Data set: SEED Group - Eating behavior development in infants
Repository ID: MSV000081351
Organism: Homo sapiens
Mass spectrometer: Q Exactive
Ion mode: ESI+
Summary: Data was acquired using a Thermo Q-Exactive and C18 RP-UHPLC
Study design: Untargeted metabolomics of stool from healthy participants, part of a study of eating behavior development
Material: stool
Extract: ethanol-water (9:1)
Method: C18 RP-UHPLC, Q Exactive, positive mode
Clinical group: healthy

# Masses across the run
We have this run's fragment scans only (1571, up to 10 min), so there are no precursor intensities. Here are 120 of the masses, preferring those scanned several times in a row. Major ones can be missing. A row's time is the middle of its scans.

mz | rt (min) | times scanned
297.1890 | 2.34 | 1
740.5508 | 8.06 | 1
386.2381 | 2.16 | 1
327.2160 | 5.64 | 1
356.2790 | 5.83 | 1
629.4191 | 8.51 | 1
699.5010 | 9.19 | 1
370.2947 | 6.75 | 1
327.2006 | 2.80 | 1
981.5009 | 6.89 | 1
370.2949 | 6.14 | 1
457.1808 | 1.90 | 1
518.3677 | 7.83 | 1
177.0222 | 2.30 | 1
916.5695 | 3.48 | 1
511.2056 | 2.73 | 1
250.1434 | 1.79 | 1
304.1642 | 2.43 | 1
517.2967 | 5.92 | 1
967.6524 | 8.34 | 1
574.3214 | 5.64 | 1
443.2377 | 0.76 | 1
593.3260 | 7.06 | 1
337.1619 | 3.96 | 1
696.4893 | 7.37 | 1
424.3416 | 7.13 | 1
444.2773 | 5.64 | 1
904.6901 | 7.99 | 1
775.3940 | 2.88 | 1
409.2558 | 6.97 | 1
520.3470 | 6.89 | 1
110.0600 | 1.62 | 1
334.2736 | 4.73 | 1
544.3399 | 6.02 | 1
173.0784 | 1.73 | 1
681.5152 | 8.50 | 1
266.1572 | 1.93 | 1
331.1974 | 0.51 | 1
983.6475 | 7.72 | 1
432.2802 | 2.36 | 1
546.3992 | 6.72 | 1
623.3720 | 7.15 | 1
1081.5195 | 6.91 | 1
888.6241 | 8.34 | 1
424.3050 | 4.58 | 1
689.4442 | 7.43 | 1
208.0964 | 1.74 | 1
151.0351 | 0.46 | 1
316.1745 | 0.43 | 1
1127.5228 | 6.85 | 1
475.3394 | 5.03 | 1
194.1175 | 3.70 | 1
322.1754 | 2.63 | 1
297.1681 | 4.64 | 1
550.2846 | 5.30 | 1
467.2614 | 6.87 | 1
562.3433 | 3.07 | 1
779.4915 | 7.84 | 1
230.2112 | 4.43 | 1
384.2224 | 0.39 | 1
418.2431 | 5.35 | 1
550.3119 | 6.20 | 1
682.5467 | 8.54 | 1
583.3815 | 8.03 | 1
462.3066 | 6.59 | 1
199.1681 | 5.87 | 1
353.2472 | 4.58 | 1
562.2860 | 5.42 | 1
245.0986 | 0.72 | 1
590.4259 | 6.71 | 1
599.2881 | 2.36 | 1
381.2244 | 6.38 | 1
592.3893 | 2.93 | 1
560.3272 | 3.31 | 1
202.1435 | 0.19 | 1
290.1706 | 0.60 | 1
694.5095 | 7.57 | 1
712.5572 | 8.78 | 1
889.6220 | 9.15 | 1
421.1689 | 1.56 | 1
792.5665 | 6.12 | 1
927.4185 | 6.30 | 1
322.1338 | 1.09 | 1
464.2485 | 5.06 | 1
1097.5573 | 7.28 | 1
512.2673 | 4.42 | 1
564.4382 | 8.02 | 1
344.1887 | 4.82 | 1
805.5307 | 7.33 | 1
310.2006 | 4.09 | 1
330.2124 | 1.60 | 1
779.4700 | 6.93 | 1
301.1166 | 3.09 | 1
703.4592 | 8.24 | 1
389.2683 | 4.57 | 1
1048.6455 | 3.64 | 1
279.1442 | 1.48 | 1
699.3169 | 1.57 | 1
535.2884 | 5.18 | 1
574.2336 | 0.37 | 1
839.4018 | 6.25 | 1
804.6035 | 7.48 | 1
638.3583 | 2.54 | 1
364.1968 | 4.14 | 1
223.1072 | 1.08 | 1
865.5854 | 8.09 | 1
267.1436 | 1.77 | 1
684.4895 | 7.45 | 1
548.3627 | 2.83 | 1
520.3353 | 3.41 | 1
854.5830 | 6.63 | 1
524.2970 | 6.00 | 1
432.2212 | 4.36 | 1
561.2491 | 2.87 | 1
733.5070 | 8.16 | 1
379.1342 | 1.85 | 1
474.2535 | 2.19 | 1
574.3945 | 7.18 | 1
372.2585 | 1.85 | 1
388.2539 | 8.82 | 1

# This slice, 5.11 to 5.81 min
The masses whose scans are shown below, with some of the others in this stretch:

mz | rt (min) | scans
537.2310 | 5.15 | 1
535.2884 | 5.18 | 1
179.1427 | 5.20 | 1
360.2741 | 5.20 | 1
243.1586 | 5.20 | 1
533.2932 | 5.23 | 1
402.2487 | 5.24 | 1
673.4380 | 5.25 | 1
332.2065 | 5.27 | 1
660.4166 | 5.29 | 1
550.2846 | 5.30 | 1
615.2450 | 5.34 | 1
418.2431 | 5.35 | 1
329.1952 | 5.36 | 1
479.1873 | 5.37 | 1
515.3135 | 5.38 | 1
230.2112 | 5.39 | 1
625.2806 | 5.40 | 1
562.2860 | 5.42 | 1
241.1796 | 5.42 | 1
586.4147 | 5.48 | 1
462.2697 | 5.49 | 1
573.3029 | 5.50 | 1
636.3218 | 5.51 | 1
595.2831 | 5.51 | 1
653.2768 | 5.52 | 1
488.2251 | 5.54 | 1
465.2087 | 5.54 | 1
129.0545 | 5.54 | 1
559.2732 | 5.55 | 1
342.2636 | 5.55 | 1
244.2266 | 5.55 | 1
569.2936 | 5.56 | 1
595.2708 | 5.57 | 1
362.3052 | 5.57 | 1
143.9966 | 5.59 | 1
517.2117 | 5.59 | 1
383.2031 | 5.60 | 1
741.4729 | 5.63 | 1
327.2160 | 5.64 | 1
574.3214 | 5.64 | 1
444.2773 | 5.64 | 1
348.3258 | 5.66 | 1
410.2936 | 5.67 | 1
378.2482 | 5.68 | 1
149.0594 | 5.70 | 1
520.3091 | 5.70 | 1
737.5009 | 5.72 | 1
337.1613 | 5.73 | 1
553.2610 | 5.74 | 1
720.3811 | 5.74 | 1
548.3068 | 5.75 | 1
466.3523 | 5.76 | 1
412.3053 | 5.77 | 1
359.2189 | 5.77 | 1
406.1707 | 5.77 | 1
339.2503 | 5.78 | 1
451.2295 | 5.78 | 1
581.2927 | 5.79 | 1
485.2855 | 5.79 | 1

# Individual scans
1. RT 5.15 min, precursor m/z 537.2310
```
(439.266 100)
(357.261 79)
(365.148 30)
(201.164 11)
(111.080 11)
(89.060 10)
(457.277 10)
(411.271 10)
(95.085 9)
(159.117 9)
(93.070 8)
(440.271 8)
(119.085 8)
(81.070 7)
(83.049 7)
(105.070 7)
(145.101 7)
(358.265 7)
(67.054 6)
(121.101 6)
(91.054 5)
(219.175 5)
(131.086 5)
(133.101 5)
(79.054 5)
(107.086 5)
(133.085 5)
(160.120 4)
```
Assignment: Ion formula probably C22H42NaO11S+.
Candidates for C22H42O11S [M+Na]+, with the chance of each: CCCCCCCCCCOCCOCCOCCOCCOC(=O)CC(C(=O)O)S(=O)(=O)O (in silico) (10%); CCCCCCCCCCOCCOCCOCCOCCOC(=O)C(CC(=O)O)S(=O)(=O)O (in silico) (6%); O=C(CC(C(=O)O)S(=O)(=O)O)OCCCCCCCCCCCCOCCOCCOCCO (4%); none of these (80%)

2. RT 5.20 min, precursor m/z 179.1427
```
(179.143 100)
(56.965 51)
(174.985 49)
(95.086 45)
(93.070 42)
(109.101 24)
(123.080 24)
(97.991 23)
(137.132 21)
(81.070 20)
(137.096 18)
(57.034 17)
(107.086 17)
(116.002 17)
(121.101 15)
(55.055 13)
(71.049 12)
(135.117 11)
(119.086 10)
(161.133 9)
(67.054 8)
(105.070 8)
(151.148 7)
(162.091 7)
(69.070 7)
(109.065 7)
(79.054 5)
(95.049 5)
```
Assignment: Losses from the precursor: H2O to 161.133, C2H2O to 137.132, C3H6 to 137.096, C4H8 to 123.080. Ion formula C12H19O+; adduct and structure open.

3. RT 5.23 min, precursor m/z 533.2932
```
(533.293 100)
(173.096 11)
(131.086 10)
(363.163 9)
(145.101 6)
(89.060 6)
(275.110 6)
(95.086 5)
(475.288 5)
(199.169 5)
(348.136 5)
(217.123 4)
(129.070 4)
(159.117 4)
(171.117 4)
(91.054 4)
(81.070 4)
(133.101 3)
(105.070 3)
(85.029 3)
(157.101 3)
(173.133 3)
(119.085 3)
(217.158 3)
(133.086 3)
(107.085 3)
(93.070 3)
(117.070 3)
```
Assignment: Ion formula probably C24H46NaO11+.
Candidates for C24H46O11 [M+Na]+, with the chance of each: CCCCCCCC(=O)OCCOCCOCCOCCOCCOCCOCCOCC(=O)O (38%); none of these (62%)

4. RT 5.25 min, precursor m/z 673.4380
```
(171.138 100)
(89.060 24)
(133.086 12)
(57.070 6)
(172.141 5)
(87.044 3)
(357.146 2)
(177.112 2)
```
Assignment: Tentatively CCCCCCCC(=O)OCCOCCOCCOCCOCCOCCOCCOCCOCCOCCOCCOCCO (C32H64O14, [M+H]+). Class: Fatty Acyls.
Candidates for C32H64O14 [M+H]+, with the chance of each: CCCCCCCC(=O)OCCOCCOCCOCCOCCOCCOCCOCCOCCOCCOCCOCCO (68%); CCCCC(CC)C(=O)OCCOCCOCCOCCOCCOCCOCCOCCOCCOCCOCCOCCO (8%); none of these (24%)

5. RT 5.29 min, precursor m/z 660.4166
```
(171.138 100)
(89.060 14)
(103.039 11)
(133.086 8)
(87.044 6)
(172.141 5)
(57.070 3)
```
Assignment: [M+NH4]+ of C30H58O14, probably CCCCCCCC(=O)OCCOCCOCCOCCOCCOCCOCCOCCOCCOCCOCC(=O)O. Class: Carboxylic acids and derivatives.
Candidates for C30H58O14 [M+NH4]+, with the chance of each: CCCCCCCC(=O)OCCOCCOCCOCCOCCOCCOCCOCCOCCOCCOCC(=O)O (72%); none of these (28%)

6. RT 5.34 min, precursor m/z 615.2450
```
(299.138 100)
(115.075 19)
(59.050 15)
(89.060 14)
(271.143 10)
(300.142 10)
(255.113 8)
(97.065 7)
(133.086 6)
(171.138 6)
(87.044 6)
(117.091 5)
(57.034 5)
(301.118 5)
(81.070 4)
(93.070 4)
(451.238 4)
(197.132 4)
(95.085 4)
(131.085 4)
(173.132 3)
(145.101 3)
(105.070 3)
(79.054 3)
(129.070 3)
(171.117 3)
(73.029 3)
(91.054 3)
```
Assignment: Small ions: 171.138 C10H19O2+, 115.075 C6H11O2+, 97.065 C6H9O+, 89.060 C4H9O2+, 59.050 C3H7O+. No formula scored well. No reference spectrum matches.

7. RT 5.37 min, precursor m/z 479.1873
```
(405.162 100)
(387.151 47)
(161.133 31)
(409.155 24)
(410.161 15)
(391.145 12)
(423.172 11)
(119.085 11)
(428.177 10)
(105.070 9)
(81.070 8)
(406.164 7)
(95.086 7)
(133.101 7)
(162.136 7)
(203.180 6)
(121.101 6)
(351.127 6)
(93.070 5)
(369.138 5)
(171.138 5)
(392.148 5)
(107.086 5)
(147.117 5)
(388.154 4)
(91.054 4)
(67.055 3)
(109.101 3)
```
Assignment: Small ions: 161.133 C12H17+, 119.085 C9H11+, 105.070 C8H9+, 95.086 C7H11+, 81.070 C6H9+. No formula scored well. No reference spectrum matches.

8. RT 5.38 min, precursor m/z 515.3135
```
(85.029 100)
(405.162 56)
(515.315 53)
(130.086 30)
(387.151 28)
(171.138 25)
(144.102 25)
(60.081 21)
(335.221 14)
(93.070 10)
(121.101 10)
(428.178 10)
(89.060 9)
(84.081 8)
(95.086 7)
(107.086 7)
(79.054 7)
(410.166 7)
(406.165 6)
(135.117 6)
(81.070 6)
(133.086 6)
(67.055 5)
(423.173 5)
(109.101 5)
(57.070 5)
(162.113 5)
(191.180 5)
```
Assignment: Small ions: 171.138 C10H19O2+, 144.102 C7H14NO2+, 130.086 C6H12NO2+, 85.029 C4H5O2+, 60.081 C3H10N+. No formula scored well. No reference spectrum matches.

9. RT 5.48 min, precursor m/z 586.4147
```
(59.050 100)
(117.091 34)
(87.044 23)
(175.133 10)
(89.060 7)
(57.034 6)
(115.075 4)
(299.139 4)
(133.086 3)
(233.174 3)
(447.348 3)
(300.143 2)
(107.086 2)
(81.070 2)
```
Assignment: Likely formula C28H56O11 ([M+NH4]+, ion C28H60NO11+). Class: Organooxygen compounds.

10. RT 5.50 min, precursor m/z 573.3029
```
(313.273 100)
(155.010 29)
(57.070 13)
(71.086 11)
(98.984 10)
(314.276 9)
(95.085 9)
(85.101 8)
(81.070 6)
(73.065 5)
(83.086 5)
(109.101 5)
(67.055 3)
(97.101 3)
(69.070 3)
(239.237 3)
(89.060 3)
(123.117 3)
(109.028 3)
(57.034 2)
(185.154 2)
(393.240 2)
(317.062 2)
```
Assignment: Probably LPI 16:0, C25H49O12P, as [M+H]+.

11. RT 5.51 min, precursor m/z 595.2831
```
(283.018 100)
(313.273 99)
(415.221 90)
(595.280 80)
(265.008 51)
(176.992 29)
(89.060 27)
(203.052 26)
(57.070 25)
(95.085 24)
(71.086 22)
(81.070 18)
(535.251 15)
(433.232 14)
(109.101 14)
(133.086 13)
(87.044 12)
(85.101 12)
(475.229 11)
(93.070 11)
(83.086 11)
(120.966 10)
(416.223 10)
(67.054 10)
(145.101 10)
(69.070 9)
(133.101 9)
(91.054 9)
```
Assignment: Elutes with scan 10, and the two masses fit one molecule, C25H49O12P, as [M+H]+ there and [M+Na]+ here. Without that clue: Losses from the precursor: C6H10O5 to 433.232, C6H12O6 to 415.221. Small ions: 95.085 C7H11+, 89.060 C4H9O2+, 81.070 C6H9+, 71.086 C5H11+, 57.070 C4H9+. Formula candidates: C25H49NaO12P+ 0.41. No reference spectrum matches.

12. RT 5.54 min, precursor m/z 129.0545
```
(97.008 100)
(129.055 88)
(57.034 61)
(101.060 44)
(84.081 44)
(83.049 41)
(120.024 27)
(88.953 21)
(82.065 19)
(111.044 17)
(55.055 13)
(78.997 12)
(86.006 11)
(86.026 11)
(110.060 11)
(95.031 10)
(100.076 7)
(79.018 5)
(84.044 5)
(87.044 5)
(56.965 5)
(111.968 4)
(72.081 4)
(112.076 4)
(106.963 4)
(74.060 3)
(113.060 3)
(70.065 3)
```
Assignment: Losses from the precursor: H2O to 111.044, CO to 101.060, CH2O2 to 83.049, C2H2O3 to 55.055. Small ions: 111.044 C6H7O2+, 101.060 C5H9O2+, 83.049 C5H7O+, 57.034 C3H5O+, 55.055 C4H7+. No formula scored well. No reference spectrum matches.

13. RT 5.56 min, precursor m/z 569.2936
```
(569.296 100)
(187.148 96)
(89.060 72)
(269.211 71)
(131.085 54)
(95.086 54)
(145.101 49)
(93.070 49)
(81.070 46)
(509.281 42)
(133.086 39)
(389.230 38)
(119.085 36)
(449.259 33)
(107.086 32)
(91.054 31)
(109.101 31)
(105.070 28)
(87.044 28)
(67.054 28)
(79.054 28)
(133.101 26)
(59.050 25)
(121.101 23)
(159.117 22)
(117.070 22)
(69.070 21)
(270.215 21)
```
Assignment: Losses from the precursor: C6H12O6 to 389.230. Small ions: 145.101 C11H13+, 131.085 C10H11+, 95.086 C7H11+, 93.070 C7H9+, 89.060 C4H9O2+. No formula scored well. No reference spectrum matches.

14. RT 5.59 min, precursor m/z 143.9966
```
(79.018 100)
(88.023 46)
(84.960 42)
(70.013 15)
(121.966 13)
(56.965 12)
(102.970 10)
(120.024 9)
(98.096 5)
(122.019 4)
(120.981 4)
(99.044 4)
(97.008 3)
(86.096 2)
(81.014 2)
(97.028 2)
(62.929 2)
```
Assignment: Small ions: 79.018 C5H3O+. No formula scored well. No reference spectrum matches.

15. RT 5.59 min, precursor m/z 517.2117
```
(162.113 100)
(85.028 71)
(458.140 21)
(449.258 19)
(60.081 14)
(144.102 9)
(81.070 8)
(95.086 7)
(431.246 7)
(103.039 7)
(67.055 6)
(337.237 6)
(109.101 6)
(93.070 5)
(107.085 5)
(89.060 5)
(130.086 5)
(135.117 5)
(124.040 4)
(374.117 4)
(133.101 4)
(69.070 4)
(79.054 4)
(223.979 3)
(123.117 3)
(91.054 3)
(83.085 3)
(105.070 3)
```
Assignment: Small ions: 162.113 C7H16NO3+, 144.102 C7H14NO2+, 85.028 C4H5O2+, 81.070 C6H9+, 60.081 C3H10N+. Formula candidates: C33H29N2O4+ 0.29. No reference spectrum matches.

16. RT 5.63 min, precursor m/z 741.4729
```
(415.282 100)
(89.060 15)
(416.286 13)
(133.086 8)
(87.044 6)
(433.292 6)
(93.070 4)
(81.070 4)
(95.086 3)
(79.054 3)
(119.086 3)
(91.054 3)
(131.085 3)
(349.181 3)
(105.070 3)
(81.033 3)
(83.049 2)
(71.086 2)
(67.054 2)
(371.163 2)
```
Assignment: Small ions: 89.060 C4H9O2+, 87.044 C4H7O2+. No formula scored well. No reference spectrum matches.

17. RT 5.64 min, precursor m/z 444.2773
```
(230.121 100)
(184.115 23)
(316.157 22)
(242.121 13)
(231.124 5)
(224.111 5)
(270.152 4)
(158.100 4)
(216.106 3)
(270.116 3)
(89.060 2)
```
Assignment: Formula candidates: C23H42NO5S+ 0.88. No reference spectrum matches.

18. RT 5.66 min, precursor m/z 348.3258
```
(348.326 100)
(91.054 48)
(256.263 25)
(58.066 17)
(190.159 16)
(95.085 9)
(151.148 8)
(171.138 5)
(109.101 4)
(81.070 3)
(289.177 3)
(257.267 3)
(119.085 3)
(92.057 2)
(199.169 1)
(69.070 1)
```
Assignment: Likely formula C23H42NO ([M]+, ion C23H42NO+). Class: Benzene and substituted derivatives.
Candidates for C23H42NO [M]+, with the chance of each: C[N+](C)(CCCCCCCCCCCCCCO)Cc1ccccc1 (in silico) (18%); none of these (82%)

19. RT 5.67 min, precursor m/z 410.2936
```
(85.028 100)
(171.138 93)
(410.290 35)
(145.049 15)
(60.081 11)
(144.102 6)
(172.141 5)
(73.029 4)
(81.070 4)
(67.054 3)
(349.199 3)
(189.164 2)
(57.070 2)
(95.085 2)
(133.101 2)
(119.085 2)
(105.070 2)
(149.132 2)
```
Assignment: Small ions: 171.138 C10H19O2+, 144.102 C7H14NO2+, 85.028 C4H5O2+, 60.081 C3H10N+. Formula candidates: C20H44NO5S+ 0.08. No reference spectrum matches.

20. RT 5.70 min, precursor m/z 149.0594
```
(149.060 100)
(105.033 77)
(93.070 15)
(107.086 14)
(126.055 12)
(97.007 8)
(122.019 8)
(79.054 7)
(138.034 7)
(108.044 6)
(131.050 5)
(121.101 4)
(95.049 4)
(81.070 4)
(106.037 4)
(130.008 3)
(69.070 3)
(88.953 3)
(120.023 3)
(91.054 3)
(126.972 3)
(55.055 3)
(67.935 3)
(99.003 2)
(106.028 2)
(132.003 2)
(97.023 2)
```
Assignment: Likely formula C9H8O2 ([M+H]+, ion C9H9O2+).
Candidates for C9H8O2 [M+H]+, with the chance of each: Vinyl benzoate, C=COC(=O)c1ccccc1 (8%); Cinnamic acid, O=C(O)C=Cc1ccccc1 (7%); none of these (85%)

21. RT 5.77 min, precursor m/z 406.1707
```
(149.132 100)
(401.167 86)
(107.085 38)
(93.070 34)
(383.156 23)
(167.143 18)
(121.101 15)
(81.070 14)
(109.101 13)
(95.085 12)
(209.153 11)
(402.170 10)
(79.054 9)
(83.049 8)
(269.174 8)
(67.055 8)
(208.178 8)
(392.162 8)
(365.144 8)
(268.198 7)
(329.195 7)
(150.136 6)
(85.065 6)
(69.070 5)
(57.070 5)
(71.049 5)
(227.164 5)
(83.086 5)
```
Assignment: Small ions: 167.143 C11H19O+, 149.132 C11H17+, 121.101 C9H13+, 107.085 C8H11+, 93.070 C7H9+. No formula scored well. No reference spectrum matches.

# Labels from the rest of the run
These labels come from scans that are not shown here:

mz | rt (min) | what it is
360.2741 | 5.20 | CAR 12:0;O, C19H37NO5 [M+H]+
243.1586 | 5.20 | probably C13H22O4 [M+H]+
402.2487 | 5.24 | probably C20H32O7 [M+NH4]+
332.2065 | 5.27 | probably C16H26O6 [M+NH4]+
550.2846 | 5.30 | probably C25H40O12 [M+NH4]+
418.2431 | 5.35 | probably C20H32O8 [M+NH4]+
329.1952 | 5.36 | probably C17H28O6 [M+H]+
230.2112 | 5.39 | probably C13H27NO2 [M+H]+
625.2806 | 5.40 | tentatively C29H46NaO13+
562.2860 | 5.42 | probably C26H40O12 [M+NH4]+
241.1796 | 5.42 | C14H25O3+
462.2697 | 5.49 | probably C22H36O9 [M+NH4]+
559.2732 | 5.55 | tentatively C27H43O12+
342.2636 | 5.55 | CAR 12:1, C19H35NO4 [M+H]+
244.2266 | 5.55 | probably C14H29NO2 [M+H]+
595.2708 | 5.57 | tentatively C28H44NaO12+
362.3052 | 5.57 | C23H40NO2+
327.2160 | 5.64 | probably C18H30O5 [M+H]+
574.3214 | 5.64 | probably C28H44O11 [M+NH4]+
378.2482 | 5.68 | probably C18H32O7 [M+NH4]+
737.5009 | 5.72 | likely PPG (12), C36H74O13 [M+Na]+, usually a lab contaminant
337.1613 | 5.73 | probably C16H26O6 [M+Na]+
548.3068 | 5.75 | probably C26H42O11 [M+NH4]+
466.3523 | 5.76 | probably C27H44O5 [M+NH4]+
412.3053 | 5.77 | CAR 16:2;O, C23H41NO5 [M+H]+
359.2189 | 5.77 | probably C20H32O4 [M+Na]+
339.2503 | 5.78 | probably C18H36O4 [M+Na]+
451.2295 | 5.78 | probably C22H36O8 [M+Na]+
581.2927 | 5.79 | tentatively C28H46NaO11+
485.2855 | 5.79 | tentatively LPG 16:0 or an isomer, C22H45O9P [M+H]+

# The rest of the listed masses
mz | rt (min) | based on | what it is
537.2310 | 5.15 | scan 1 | tentatively C22H42NaO11S+
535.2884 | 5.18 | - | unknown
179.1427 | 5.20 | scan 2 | C12H19O+
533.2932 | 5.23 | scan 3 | tentatively C24H46NaO11+
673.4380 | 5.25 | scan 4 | tentatively CCCCCCCC(=O)OCCOCCOCCOCCOCCOCCOCCOCCOCCOCCOCCOCCO, C32H64O14 [M+H]+, usually a lab contaminant
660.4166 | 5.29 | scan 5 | likely CCCCCCCC(=O)OCCOCCOCCOCCOCCOCCOCCOCCOCCOCCOCC(=O)O, C30H58O14 [M+NH4]+, usually a lab contaminant
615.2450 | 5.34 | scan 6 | unknown
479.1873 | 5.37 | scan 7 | unknown
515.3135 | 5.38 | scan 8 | unknown
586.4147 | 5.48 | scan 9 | probably C28H56O11 [M+NH4]+
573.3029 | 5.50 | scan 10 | likely LPI 16:0, C25H49O12P [M+H]+
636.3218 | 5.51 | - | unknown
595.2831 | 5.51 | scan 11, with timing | probably [M+Na]+ of the molecule that gives 573.3029 (likely LPI 16:0)
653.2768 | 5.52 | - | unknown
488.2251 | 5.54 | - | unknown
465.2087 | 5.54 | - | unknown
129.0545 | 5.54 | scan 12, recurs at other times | unknown (perhaps background, or a peak's tail)
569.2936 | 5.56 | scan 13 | unknown
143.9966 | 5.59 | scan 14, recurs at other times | unknown (perhaps background, or a peak's tail)
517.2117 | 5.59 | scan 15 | unknown
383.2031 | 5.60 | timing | probably [M+Na]+ of the molecule that gives 378.2482 (C18H32O7)
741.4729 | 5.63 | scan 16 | unknown
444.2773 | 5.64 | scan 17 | unknown
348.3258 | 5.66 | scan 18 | probably C23H42NO [M]+
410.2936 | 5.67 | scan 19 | unknown
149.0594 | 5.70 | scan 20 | probably C9H8O2 [M+H]+
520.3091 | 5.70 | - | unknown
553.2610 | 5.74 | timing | probably [M+Na]+ of the molecule that gives 548.3068 (C26H42O11)
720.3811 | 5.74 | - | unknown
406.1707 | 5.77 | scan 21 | unknown

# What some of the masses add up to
- At 5.50 min, 2 masses probably come from one molecule, likely LPI 16:0 (C25H49O12P): 573.3029 [M+H]+ and 595.2831 [M+Na]+.
- At 5.68 min, 2 masses probably come from one molecule, C18H32O7: 378.2482 [M+NH4]+ and 383.2031 [M+Na]+.
- At 5.75 min, 2 masses probably come from one molecule, C26H42O11: 548.3068 [M+NH4]+ and 553.2610 [M+Na]+.